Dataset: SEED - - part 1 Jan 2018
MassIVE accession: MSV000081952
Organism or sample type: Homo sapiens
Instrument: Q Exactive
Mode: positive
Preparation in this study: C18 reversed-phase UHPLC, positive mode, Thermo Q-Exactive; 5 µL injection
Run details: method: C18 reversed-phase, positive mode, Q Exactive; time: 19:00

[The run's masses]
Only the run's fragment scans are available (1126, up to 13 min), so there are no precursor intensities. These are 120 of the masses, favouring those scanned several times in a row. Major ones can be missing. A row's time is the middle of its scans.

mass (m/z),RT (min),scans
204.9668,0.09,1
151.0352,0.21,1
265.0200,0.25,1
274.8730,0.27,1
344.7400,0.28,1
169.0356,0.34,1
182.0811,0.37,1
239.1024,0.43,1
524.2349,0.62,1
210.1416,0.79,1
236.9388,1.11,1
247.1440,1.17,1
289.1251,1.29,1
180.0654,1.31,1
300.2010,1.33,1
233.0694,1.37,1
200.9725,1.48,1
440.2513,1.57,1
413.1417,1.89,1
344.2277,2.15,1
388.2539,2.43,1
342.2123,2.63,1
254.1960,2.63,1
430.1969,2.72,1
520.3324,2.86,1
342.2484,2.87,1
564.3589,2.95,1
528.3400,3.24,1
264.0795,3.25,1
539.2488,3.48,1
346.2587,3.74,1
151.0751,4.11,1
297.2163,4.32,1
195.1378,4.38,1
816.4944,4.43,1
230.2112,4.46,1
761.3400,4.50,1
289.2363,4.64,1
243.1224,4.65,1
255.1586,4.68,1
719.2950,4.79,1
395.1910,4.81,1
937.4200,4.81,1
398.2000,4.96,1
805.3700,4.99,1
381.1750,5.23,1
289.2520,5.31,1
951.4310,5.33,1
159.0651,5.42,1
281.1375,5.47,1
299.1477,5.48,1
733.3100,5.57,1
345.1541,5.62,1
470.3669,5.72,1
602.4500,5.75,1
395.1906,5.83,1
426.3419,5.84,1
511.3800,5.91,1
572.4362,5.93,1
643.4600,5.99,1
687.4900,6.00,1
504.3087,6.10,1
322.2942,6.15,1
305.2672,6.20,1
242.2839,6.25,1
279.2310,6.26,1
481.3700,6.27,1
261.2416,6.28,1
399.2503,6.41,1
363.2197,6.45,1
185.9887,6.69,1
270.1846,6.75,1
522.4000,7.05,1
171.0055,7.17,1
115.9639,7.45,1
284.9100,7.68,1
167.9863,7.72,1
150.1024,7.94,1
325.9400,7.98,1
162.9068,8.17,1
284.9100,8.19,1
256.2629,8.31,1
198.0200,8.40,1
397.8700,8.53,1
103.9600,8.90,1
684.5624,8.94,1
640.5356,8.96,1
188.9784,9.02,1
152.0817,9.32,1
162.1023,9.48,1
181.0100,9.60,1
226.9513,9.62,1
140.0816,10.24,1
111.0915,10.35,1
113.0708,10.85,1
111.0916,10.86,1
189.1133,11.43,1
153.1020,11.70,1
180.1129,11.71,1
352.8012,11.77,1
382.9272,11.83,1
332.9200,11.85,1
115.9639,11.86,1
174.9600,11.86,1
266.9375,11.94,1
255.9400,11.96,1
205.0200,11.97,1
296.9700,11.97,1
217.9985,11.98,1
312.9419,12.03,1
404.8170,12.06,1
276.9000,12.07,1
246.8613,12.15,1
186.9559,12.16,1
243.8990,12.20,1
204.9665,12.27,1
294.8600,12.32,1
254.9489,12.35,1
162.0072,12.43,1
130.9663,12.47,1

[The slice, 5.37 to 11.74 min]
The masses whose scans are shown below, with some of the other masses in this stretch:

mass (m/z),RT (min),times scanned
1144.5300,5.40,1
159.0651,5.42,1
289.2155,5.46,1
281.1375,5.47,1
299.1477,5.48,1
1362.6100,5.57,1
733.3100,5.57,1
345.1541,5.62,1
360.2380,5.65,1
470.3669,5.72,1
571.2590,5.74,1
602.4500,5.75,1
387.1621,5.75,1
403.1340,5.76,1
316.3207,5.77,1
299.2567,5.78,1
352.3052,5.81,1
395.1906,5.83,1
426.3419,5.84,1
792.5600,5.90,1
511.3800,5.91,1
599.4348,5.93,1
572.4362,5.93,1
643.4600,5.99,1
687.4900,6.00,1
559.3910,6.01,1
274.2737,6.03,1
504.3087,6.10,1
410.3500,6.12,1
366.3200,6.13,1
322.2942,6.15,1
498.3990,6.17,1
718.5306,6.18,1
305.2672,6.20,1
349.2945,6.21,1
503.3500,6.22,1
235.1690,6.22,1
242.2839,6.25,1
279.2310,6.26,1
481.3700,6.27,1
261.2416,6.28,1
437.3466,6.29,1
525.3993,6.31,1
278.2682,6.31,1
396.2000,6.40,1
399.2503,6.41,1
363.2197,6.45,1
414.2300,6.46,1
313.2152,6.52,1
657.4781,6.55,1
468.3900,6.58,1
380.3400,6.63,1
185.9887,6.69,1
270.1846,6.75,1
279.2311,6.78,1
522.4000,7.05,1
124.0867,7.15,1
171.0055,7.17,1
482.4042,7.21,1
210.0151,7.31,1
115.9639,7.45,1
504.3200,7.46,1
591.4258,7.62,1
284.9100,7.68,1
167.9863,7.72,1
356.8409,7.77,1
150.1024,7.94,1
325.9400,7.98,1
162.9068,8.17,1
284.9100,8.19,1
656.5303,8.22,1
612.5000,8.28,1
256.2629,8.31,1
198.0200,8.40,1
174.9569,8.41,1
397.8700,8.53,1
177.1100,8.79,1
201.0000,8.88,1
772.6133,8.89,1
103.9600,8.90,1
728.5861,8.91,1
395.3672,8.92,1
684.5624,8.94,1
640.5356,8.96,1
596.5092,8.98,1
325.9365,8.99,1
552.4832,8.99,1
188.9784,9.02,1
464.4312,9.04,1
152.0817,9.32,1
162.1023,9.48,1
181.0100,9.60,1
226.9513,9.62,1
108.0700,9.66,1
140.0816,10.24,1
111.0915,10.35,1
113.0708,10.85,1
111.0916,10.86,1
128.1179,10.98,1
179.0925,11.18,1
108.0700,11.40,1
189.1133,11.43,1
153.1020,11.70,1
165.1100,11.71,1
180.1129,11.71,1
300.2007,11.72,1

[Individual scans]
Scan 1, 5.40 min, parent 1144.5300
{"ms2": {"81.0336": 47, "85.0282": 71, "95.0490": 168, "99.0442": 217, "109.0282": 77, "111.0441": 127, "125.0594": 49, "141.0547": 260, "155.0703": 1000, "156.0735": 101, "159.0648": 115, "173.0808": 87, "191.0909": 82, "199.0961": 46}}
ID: By mass alone: 155.0703 C8H11O3+, 141.0547 C7H9O3+, 111.0441 C6H7O2+, 99.0442 C5H7O2+, 85.0282 C4H5O2+. No formula scored well. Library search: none.

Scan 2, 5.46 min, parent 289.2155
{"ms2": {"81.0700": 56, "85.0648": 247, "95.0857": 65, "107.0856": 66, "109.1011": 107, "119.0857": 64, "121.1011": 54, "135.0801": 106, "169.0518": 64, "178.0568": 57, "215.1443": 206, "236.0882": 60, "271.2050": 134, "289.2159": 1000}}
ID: Losses from the precursor: H2O to 271.2050. Assigned ions: 271.2050 C19H27O+, 135.0801 C9H11O+, 109.1011 C8H13+, 107.0856 C8H11+, 95.0857 C7H11+, 85.0648 C5H9O+. Best ion formula, uncertain: C19H29O2+.

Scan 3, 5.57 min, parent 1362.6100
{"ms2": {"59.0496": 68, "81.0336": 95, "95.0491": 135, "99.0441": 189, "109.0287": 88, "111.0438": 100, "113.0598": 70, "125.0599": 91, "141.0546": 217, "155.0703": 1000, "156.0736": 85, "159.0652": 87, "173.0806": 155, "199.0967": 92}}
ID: By mass alone: 155.0703 C8H11O3+, 141.0546 C7H9O3+, 99.0441 C5H7O2+, 95.0491 C6H7O+, 81.0336 C5H5O+. No formula scored well. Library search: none.

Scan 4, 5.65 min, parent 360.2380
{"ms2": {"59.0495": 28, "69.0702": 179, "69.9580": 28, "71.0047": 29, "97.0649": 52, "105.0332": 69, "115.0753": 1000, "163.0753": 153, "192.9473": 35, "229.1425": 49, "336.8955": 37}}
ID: Assigned product ions: 163.0753 C10H11O2+, 115.0753 C6H11O2+, 69.0702 C5H9+. Best ion formula, uncertain: C18H34NO6+.
Ranked candidates for C18H30O6 [M+NH4]+:
1,8,15-trioxacyclohenicosane-2,9,16-trione, O=C1CCCCCOC(=O)CCCCCOC(=O)CCCCCO1 (19%)
CC1CCCC(=O)OC(C)CCCC(=O)OC(C)CCCC(=O)O1 (12%)
other (69%)

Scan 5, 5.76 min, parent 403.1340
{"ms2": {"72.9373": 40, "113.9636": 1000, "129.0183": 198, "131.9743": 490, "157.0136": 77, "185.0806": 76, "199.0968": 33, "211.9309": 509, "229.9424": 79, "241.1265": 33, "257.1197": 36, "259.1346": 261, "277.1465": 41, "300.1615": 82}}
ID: Likely iron adduct ion: FeC16H31N2O4S+.

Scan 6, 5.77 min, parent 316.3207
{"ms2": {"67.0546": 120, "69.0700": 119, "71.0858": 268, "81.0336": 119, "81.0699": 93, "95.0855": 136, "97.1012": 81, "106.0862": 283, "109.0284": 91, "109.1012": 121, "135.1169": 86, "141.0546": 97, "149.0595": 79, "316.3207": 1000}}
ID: Fragments: 109.1012 C8H13+, 106.0862 C4H12NO2+, 95.0855 C7H11+, 71.0858 C5H11+. Best ion formula, uncertain: C19H42NO2+.

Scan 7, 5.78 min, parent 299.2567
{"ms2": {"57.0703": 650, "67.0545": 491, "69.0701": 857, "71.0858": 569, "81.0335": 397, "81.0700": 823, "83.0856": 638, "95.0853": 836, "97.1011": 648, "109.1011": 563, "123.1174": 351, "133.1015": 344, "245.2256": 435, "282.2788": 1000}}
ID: Losses from the precursor: 3 H2O to 245.2256. Fragment formulas: 95.0853 C7H11+, 81.0700 C6H9+, 69.0701 C5H9+, 57.0703 C4H9+. Composition C18H35O3+; not identified further.

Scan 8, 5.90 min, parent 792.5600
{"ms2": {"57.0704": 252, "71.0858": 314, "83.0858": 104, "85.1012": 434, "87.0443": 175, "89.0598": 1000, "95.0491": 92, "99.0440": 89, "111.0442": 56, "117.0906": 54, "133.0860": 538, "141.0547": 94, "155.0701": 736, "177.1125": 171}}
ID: By mass alone: 133.0860 C6H13O3+, 89.0598 C4H9O2+, 85.1012 C6H13+, 71.0858 C5H11+, 57.0704 C4H9+. No formula scored well. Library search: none.

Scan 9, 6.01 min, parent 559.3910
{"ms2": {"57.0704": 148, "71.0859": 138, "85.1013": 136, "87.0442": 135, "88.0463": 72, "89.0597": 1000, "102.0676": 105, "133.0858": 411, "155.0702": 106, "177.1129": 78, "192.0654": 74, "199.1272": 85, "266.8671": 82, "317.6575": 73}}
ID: By mass alone: 89.0597 C4H9O2+, 87.0442 C4H7O2+, 85.1013 C6H13+, 71.0859 C5H11+, 57.0704 C4H9+. No formula scored well. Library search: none.

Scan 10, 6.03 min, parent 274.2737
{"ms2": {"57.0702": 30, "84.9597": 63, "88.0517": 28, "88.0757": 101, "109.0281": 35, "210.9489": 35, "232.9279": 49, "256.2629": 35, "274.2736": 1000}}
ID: Losses from the precursor: H2O to 256.2629. Assigned ions: 256.2629 C16H34NO+, 88.0757 C4H10NO+, 57.0702 C4H9+. Composition C16H36NO2+; not identified further.

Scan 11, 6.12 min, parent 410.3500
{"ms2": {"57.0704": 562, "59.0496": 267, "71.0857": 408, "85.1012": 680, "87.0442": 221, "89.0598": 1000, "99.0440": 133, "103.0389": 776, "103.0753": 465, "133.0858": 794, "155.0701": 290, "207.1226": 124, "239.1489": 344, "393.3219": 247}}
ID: By mass alone: 103.0753 C5H11O2+, 103.0389 C4H7O3+, 89.0598 C4H9O2+, 85.1012 C6H13+, 57.0704 C4H9+. No formula scored well. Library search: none.

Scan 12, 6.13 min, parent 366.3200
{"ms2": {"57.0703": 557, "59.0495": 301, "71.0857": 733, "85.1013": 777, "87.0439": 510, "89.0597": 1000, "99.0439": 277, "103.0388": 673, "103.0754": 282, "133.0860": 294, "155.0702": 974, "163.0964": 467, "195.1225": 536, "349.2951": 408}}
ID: Peaks explained: 103.0388 C4H7O3+, 85.1013 C6H13+, 71.0857 C5H11+, 57.0703 C4H9+. [M+NH4]+ of C19H40O5; a weak lead is 2-[2-[2-(2-undecoxyethoxy)ethoxy]ethoxy]ethanol, CCCCCCCCCCCOCCOCCOCCOCCO or something close to it. Class: Organooxygen compounds.
Ranked candidates for C19H40O5 [M+NH4]+:
2-[2-[2-(2-undecoxyethoxy)ethoxy]ethoxy]ethanol, CCCCCCCCCCCOCCOCCOCCOCCO (27%)
2-[2-[2-[2-(3-methyldecoxy)ethoxy]ethoxy]ethoxy]ethanol, CCCCCCCC(C)CCOCCOCCOCCOCCO (6%)
2-[2-[2-[2-(8-methyldecoxy)ethoxy]ethoxy]ethoxy]ethanol, CCC(C)CCCCCCCOCCOCCOCCOCCO (5%)
other (62%)

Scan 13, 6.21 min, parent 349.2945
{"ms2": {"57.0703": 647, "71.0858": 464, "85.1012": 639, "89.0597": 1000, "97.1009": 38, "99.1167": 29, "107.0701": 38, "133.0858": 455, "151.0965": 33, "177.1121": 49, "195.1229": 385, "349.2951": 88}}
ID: Elutes with scan 12, and the two masses fit one molecule, C19H40O5, as [M+NH4]+ there and [M+H]+ here. Fragments: 195.1229 C8H19O5+, 85.1012 C6H13+, 71.0858 C5H11+, 57.0703 C4H9+. [M+H]+ of C19H40O5; probably 2-[2-[2-(2-undecoxyethoxy)ethoxy]ethoxy]ethanol, CCCCCCCCCCCOCCOCCOCCOCCO or a near isomer. Class: Organooxygen compounds.

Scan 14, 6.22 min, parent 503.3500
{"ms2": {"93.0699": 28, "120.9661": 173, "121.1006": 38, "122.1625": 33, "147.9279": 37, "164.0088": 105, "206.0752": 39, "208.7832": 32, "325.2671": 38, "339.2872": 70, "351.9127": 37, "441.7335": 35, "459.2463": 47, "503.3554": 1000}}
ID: By mass alone: 121.1006 C9H13+, 93.0699 C7H9+. No formula scored well. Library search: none.

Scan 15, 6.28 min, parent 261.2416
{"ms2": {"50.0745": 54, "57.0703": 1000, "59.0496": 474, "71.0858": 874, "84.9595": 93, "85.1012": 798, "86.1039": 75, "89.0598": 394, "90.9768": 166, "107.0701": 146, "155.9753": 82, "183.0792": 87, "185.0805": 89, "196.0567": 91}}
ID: Fragments: 107.0701 C4H11O3+, 85.1012 C6H13+, 71.0858 C5H11+, 59.0496 C3H7O+, 57.0703 C4H9+. [M+H]+ of C15H32O3; probably 2-(2-undecoxyethoxy)ethanol, CCCCCCCCCCCOCCOCCO or a near isomer. Class: Organooxygen compounds.

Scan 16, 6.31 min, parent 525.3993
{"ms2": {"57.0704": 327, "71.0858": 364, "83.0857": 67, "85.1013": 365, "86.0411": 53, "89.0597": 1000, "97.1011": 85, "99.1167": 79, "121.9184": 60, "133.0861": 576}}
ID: Assigned product ions: 133.0861 C6H13O3+, 97.1011 C7H13+, 89.0597 C4H9O2+, 85.1013 C6H13+, 71.0858 C5H11+, 57.0704 C4H9+. [M+H]+ of C27H56O9; a weak lead is CCCCCCCCCCCOCCOCCOCCOCCOCCOCCOCCOCCO or something close to it. Class: Organooxygen compounds.

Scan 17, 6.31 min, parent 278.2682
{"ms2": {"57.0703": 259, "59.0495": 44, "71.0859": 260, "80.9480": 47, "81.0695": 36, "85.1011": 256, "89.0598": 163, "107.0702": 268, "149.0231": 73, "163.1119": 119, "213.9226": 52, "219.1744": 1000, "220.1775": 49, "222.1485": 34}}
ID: Appears at about the same time as scan 15, and together they fit one molecule, C15H32O3, as [M+H]+ there and [M+NH4]+ here. That would make the ion C15H36NO3+.

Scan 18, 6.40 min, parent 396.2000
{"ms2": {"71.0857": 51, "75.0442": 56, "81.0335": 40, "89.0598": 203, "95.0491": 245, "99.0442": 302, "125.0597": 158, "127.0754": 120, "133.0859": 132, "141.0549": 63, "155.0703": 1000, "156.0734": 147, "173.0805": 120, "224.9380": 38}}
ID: By mass alone: 155.0703 C8H11O3+, 125.0597 C7H9O2+, 99.0442 C5H7O2+, 95.0491 C6H7O+, 89.0598 C4H9O2+. Candidate ion formulas, none certain: C20H30NO7+, score 0.16. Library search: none.

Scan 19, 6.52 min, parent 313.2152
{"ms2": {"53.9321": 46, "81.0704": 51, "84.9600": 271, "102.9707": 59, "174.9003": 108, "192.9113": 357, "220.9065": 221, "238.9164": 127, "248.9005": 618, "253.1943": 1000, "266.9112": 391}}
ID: Losses from the precursor: C2H4O2 to 253.1943. Best ion formula, uncertain: C21H29O2+. The call may need more than this one scan. Much of the strong signal is not assigned to this ion.

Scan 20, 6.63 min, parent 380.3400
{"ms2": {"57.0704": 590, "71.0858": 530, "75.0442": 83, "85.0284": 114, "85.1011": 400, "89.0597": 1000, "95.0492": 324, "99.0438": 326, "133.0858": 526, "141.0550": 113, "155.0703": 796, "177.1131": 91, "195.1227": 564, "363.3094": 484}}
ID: By mass alone: 155.0703 C8H11O3+, 133.0858 C6H13O3+, 89.0597 C4H9O2+, 71.0858 C5H11+, 57.0704 C4H9+. No formula scored well. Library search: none.

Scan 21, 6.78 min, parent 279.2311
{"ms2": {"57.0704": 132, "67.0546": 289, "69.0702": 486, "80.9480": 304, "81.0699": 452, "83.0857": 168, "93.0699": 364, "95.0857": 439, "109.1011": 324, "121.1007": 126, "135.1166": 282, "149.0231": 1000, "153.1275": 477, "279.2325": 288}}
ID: Composition C18H31O2+; not identified further. Class: Fatty Acyls.

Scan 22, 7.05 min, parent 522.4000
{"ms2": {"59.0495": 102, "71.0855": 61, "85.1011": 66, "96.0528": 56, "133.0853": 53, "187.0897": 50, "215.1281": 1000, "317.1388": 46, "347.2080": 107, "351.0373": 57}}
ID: Candidate ion formulas, none certain: C27H56NO8+, score 0.57. Under C27H56NO8+: assigned ions: 215.1281 C11H19O4+, 59.0495 C3H7O+. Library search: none.

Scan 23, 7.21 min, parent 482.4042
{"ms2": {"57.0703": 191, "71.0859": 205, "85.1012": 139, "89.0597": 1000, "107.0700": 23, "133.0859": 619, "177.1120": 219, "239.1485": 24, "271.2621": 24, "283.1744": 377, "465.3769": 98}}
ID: Assigned product ions: 465.3769 C25H53O7+, 283.1744 C12H27O7+, 85.1012 C6H13+, 71.0859 C5H11+, 57.0703 C4H9+. Likely formula C25H52O7 ([M+NH4]+, ion C25H56NO7+). Class: Organooxygen compounds.
Ranked candidates for C25H52O7 [M+NH4]+:
CCCCCCCCCCCCCOCCOCCOCCOCCOCCOCCO (27%)
CCCCCCCCCCCC(C)OCCOCCOCCOCCOCCOCCO (in silico) (8%)
other (65%)

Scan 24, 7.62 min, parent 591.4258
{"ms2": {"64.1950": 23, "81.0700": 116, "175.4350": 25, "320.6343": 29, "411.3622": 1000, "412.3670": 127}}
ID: Losses from the precursor: C6H12O6 to 411.3622. Fragment formulas: 411.3622 C29H47O+, 81.0700 C6H9+. Likely formula C35H58O7 ([M+H]+, ion C35H59O7+).
Ranked candidates for C35H58O7 [M+H]+:
CCC(CCC(C)C1CCC2C3C(=O)C=C4CC(OC5OC(CO)C(O)C(O)C5O)CCC4(C)C3CCC12C)C(C)C (14%)
other (86%)

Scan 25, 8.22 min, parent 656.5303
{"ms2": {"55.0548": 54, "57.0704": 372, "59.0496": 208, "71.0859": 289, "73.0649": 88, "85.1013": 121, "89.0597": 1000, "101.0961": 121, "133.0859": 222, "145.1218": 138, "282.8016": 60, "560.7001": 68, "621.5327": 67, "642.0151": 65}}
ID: Fragments: 145.1218 C8H17O2+, 101.0961 C6H13O+, 85.1013 C6H13+, 71.0859 C5H11+, 59.0496 C3H7O+, 57.0704 C4H9+. [M+NH4]+ of C34H70O10; a weak lead is CCCCCCCCCCCCCCCCOCCOCCOCCOCCOCCOCCOCCOCCOCCO or something close to it. Class: Organooxygen compounds.

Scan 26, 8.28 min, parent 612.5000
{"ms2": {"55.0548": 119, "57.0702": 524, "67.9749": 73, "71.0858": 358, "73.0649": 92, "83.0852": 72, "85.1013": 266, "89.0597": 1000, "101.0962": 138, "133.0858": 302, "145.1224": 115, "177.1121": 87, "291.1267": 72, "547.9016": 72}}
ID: Fragment formulas: 71.0858 C5H11+, 57.0702 C4H9+. [M+NH4]+ of C32H66O9; a weak lead is CCCCCCCCCCCCOCCOCCOCCOCCOCCOCCOCCOCCOCCCC or something close to it. Class: Organooxygen compounds.

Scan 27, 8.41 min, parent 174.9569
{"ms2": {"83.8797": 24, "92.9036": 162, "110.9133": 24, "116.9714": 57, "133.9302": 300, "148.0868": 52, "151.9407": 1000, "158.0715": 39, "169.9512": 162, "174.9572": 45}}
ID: Reads as inorganic or metal-containing ion.

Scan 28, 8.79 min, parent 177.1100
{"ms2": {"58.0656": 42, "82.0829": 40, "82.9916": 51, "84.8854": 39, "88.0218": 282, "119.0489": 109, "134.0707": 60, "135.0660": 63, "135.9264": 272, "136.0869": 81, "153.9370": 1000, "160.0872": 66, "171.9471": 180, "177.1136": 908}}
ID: No formula scored well. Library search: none.

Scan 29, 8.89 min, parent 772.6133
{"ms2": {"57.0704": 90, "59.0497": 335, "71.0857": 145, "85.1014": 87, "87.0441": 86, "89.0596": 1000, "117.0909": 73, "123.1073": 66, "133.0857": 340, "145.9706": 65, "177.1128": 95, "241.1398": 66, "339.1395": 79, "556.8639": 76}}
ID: Fragment formulas: 177.1128 C8H17O4+, 133.0857 C6H13O3+, 89.0596 C4H9O2+, 71.0857 C5H11+, 59.0497 C3H7O+, 57.0704 C4H9+. [M+NH4]+ of C40H82O12; a weak lead is CCCCCCCCCCCCCCCCCCOCCOCCOCCOCCOCCOCCOCCOCCOCCOCCOCCO or something close to it. Class: Organooxygen compounds.

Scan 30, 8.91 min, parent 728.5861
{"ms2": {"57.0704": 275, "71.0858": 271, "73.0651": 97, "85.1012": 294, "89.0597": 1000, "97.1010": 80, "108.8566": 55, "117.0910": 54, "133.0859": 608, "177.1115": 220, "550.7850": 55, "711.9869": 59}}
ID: Assigned product ions: 85.1012 C6H13+, 57.0704 C4H9+. [M+NH4]+ of C38H78O11; a weak lead is CCCCCCCCCCCCCCCCCCOCCOCCOCCOCCOCCOCCOCCOCCOCCOCCO or something close to it. Class: Organooxygen compounds.

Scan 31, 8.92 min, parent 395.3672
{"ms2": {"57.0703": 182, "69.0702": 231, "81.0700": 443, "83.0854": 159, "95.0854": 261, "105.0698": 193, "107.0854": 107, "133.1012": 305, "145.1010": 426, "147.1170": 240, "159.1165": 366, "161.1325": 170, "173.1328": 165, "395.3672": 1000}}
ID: Likely formula C29H50O2 ([M+H-2H2O]+, ion C29H47+). Class: Steroids and steroid derivatives.

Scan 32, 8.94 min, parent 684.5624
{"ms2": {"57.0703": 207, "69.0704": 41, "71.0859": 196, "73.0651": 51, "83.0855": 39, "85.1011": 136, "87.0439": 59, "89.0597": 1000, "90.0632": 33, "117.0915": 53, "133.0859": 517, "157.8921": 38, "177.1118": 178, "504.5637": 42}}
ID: Fragment formulas: 87.0439 C4H7O2+, 85.1011 C6H13+, 71.0859 C5H11+, 57.0703 C4H9+. [M+NH4]+ of C36H74O10; a weak lead is CCCCCCCCCCCCCCCCCCOCCOCCOCCOCCOCCOCCOCCOCCOCCO or something close to it. Class: Organooxygen compounds.

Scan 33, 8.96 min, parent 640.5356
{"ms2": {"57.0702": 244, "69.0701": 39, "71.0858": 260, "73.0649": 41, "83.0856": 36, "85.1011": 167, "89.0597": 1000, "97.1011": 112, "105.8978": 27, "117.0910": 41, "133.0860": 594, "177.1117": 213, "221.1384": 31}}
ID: Fragments: 71.0858 C5H11+, 57.0702 C4H9+. [M+NH4]+ of C34H70O9; a weak lead is CCCCCCCCCCCCCCCCCCOCCOCCOCCOCCOCCOCCOCCOCCO or something close to it. Class: Organooxygen compounds.

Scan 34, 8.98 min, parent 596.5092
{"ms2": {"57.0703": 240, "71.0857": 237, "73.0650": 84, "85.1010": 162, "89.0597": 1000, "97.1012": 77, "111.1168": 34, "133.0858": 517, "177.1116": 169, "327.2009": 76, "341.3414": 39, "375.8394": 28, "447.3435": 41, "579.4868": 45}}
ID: Fragment formulas: 85.1010 C6H13+, 71.0857 C5H11+, 57.0703 C4H9+. [M+NH4]+ of C32H66O8; a weak lead is CCCCCCCCCCCCCCCCCCOCCOCCOCCOCCOCCOCCOCCO or something close to it. Class: Organooxygen compounds.

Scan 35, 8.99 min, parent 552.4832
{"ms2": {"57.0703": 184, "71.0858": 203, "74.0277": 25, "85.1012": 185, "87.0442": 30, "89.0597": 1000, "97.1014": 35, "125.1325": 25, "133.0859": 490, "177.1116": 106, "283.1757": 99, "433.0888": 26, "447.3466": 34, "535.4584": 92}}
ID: Fragments: 85.1012 C6H13+, 71.0858 C5H11+. [M+NH4]+ of C30H62O7; a weak lead is CCCCCCCCCCCCCCCCCCOCCOCCOCCOCCOCCOCCO or something close to it. Class: Organooxygen compounds.

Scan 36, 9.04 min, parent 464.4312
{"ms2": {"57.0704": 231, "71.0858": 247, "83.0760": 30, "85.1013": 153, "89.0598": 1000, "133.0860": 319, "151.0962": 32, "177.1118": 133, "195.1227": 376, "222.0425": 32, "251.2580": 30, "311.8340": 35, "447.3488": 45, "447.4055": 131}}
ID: Losses from the precursor: NH3 to 447.4055. Fragments: 447.4055 C26H55O5+, 195.1227 C8H19O5+, 85.1013 C6H13+, 71.0858 C5H11+, 57.0704 C4H9+. [M+NH4]+ of C26H54O5; a weak lead is 2-[2-[2-(2-octadecoxyethoxy)ethoxy]ethoxy]ethanol, CCCCCCCCCCCCCCCCCCOCCOCCOCCOCCO or something close to it. Class: Organooxygen compounds.

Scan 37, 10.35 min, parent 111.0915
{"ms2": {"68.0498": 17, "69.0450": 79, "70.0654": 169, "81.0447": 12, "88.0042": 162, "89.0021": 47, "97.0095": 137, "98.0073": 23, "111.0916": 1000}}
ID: Losses from the precursor: C3H6 to 69.0450. Fragment formulas: 70.0654 C4H8N+, 69.0450 C3H5N2+. Composition C6H11N2+; not identified further.

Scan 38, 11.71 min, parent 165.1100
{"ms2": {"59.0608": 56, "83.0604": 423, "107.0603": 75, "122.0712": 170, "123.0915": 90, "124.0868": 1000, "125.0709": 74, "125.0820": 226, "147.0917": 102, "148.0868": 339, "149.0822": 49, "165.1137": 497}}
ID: By mass alone: 83.0604 C4H7N2+, 59.0608 C2H7N2+. No formula scored well. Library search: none.

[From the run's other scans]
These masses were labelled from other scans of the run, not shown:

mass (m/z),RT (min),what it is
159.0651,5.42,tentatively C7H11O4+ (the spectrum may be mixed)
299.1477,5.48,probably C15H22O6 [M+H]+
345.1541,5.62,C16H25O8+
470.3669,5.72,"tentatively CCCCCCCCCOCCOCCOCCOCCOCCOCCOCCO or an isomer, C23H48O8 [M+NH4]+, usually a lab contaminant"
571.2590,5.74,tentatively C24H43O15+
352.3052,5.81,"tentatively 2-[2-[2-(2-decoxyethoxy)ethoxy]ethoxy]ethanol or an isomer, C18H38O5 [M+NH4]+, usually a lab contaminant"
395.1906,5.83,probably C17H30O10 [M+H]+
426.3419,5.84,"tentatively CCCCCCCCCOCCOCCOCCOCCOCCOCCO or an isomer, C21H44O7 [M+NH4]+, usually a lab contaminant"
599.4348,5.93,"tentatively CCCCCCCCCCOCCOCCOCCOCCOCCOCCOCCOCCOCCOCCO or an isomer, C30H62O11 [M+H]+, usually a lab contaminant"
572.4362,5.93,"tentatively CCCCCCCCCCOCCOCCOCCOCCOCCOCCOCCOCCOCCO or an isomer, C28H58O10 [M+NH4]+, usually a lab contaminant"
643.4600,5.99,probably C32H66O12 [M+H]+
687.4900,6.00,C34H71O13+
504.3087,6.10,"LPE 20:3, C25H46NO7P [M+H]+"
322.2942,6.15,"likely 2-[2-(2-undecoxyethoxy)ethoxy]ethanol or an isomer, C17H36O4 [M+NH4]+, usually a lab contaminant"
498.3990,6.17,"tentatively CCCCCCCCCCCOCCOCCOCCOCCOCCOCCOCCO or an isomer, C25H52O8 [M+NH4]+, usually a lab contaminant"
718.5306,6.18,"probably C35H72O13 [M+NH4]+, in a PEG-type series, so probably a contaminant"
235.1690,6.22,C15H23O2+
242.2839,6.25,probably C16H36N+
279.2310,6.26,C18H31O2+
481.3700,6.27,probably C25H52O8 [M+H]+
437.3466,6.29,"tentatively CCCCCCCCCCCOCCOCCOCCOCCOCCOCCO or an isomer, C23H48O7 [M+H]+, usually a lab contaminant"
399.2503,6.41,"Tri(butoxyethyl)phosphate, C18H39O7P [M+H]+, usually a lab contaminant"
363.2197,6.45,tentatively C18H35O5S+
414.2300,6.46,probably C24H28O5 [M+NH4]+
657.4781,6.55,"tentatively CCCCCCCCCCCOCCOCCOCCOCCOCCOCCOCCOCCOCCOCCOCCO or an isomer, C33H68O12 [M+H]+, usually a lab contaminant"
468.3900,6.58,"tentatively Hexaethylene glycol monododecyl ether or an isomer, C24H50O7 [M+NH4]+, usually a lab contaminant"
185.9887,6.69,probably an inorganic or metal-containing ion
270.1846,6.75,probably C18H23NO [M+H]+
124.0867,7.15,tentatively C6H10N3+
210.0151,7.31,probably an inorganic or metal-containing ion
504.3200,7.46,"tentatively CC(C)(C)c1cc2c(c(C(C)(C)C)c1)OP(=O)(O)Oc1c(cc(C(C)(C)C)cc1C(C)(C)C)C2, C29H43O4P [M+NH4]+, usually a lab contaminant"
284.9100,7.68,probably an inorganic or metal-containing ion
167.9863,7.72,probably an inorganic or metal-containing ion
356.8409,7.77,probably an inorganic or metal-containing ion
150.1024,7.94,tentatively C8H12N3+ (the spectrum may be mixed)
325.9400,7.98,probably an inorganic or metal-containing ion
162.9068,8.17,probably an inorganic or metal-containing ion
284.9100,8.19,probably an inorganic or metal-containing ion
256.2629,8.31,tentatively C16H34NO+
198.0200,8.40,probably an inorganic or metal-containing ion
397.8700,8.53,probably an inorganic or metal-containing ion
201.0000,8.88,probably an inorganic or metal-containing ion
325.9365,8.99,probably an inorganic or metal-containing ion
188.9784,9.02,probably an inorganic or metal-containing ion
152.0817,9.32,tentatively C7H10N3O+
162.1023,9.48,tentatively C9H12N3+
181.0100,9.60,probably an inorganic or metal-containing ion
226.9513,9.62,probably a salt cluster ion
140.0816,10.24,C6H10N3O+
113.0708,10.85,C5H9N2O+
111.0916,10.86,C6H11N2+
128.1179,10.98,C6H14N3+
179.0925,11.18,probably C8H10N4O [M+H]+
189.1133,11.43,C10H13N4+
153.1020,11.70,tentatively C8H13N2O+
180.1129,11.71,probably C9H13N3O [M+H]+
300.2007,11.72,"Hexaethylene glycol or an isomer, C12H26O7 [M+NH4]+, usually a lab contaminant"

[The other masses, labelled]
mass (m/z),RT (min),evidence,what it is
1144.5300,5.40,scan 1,not assigned
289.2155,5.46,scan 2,tentatively C19H29O2+
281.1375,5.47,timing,probably [M+H-H2O]+ of the molecule that gives 299.1477 (C15H22O6)
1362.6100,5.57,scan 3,not assigned
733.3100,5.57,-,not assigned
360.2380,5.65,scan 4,tentatively C18H34NO6+
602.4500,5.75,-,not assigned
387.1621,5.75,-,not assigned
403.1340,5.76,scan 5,probably an iron adduct ion
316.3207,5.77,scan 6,tentatively C19H42NO2+
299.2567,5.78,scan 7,C18H35O3+
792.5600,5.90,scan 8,not assigned
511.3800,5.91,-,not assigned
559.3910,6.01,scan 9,not assigned
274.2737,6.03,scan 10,C16H36NO2+
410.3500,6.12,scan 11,not assigned
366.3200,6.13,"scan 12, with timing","probably [M+NH4]+ of the molecule that gives 349.2945 (C19H40O5), usually a lab contaminant"
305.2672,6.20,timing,"probably [M+H]+ of the molecule that gives 322.2942 (likely 2-[2-(2-undecoxyethoxy)ethoxy]ethanol or an isomer), usually a lab contaminant"
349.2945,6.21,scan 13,"likely 2-[2-[2-(2-undecoxyethoxy)ethoxy]ethoxy]ethanol or an isomer, C19H40O5 [M+H]+, usually a lab contaminant"
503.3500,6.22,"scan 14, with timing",probably [M+Na]+ of the molecule that gives 481.3700 (C25H52O8)
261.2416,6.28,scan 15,"likely 2-(2-undecoxyethoxy)ethanol or an isomer, C15H32O3 [M+H]+, usually a lab contaminant"
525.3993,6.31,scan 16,"tentatively CCCCCCCCCCCOCCOCCOCCOCCOCCOCCOCCOCCO or an isomer, C27H56O9 [M+H]+, usually a lab contaminant"
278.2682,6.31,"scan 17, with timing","probably [M+NH4]+ of the molecule that gives 261.2416 (likely 2-(2-undecoxyethoxy)ethanol or an isomer), usually a lab contaminant"
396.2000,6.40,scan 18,not assigned
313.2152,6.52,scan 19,tentatively C21H29O2+ (the spectrum may be mixed)
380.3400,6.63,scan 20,not assigned
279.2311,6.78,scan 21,C18H31O2+
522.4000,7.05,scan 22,not assigned
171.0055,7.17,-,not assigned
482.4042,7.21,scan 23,probably C25H52O7 [M+NH4]+
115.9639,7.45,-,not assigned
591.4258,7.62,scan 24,probably C35H58O7 [M+H]+
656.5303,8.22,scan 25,"tentatively CCCCCCCCCCCCCCCCOCCOCCOCCOCCOCCOCCOCCOCCOCCO or an isomer, C34H70O10 [M+NH4]+, usually a lab contaminant"
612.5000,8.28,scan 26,"tentatively CCCCCCCCCCCCOCCOCCOCCOCCOCCOCCOCCOCCOCCCC or an isomer, C32H66O9 [M+NH4]+, usually a lab contaminant"
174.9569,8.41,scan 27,probably an inorganic or metal-containing ion
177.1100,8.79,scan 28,not assigned
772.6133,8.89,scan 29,"tentatively CCCCCCCCCCCCCCCCCCOCCOCCOCCOCCOCCOCCOCCOCCOCCOCCOCCO or an isomer, C40H82O12 [M+NH4]+, usually a lab contaminant"
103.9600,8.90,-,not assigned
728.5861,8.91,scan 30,"tentatively CCCCCCCCCCCCCCCCCCOCCOCCOCCOCCOCCOCCOCCOCCOCCOCCO or an isomer, C38H78O11 [M+NH4]+, usually a lab contaminant"
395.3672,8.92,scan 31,probably C29H50O2 [M+H-2H2O]+
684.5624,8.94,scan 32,"tentatively CCCCCCCCCCCCCCCCCCOCCOCCOCCOCCOCCOCCOCCOCCOCCO or an isomer, C36H74O10 [M+NH4]+, usually a lab contaminant"
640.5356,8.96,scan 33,"tentatively CCCCCCCCCCCCCCCCCCOCCOCCOCCOCCOCCOCCOCCOCCO or an isomer, C34H70O9 [M+NH4]+, usually a lab contaminant"
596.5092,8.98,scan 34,"tentatively CCCCCCCCCCCCCCCCCCOCCOCCOCCOCCOCCOCCOCCO or an isomer, C32H66O8 [M+NH4]+, usually a lab contaminant"
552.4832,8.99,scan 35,"tentatively CCCCCCCCCCCCCCCCCCOCCOCCOCCOCCOCCOCCO or an isomer, C30H62O7 [M+NH4]+, usually a lab contaminant"
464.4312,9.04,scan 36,"tentatively 2-[2-[2-(2-octadecoxyethoxy)ethoxy]ethoxy]ethanol or an isomer, C26H54O5 [M+NH4]+, usually a lab contaminant"
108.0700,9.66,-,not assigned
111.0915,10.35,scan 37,probably C6H11N2+
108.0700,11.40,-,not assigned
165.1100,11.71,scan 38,not assigned

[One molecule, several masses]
- At 5.48 min, 2 masses probably come from one molecule, C15H22O6: 299.1477 [M+H]+ and 281.1375 [M+H-H2O]+.
- At 6.15 min, 2 masses probably come from one molecule, likely 2-[2-(2-undecoxyethoxy)ethoxy]ethanol or an isomer (C17H36O4), usually a lab contaminant: 322.2942 [M+NH4]+ and 305.2672 [M+H]+.
- At 6.21 min, 2 masses probably come from one molecule, likely 2-[2-[2-(2-undecoxyethoxy)ethoxy]ethoxy]ethanol or an isomer (C19H40O5), usually a lab contaminant: 349.2945 [M+H]+ and 366.3200 [M+NH4]+.
- At 6.27 min, 2 masses probably come from one molecule, C25H52O8: 481.3700 [M+H]+ and 503.3500 [M+Na]+.
- At 6.28 min, 2 masses probably come from one molecule, likely 2-(2-undecoxyethoxy)ethanol or an isomer (C15H32O3), usually a lab contaminant: 261.2416 [M+H]+ and 278.2682 [M+NH4]+.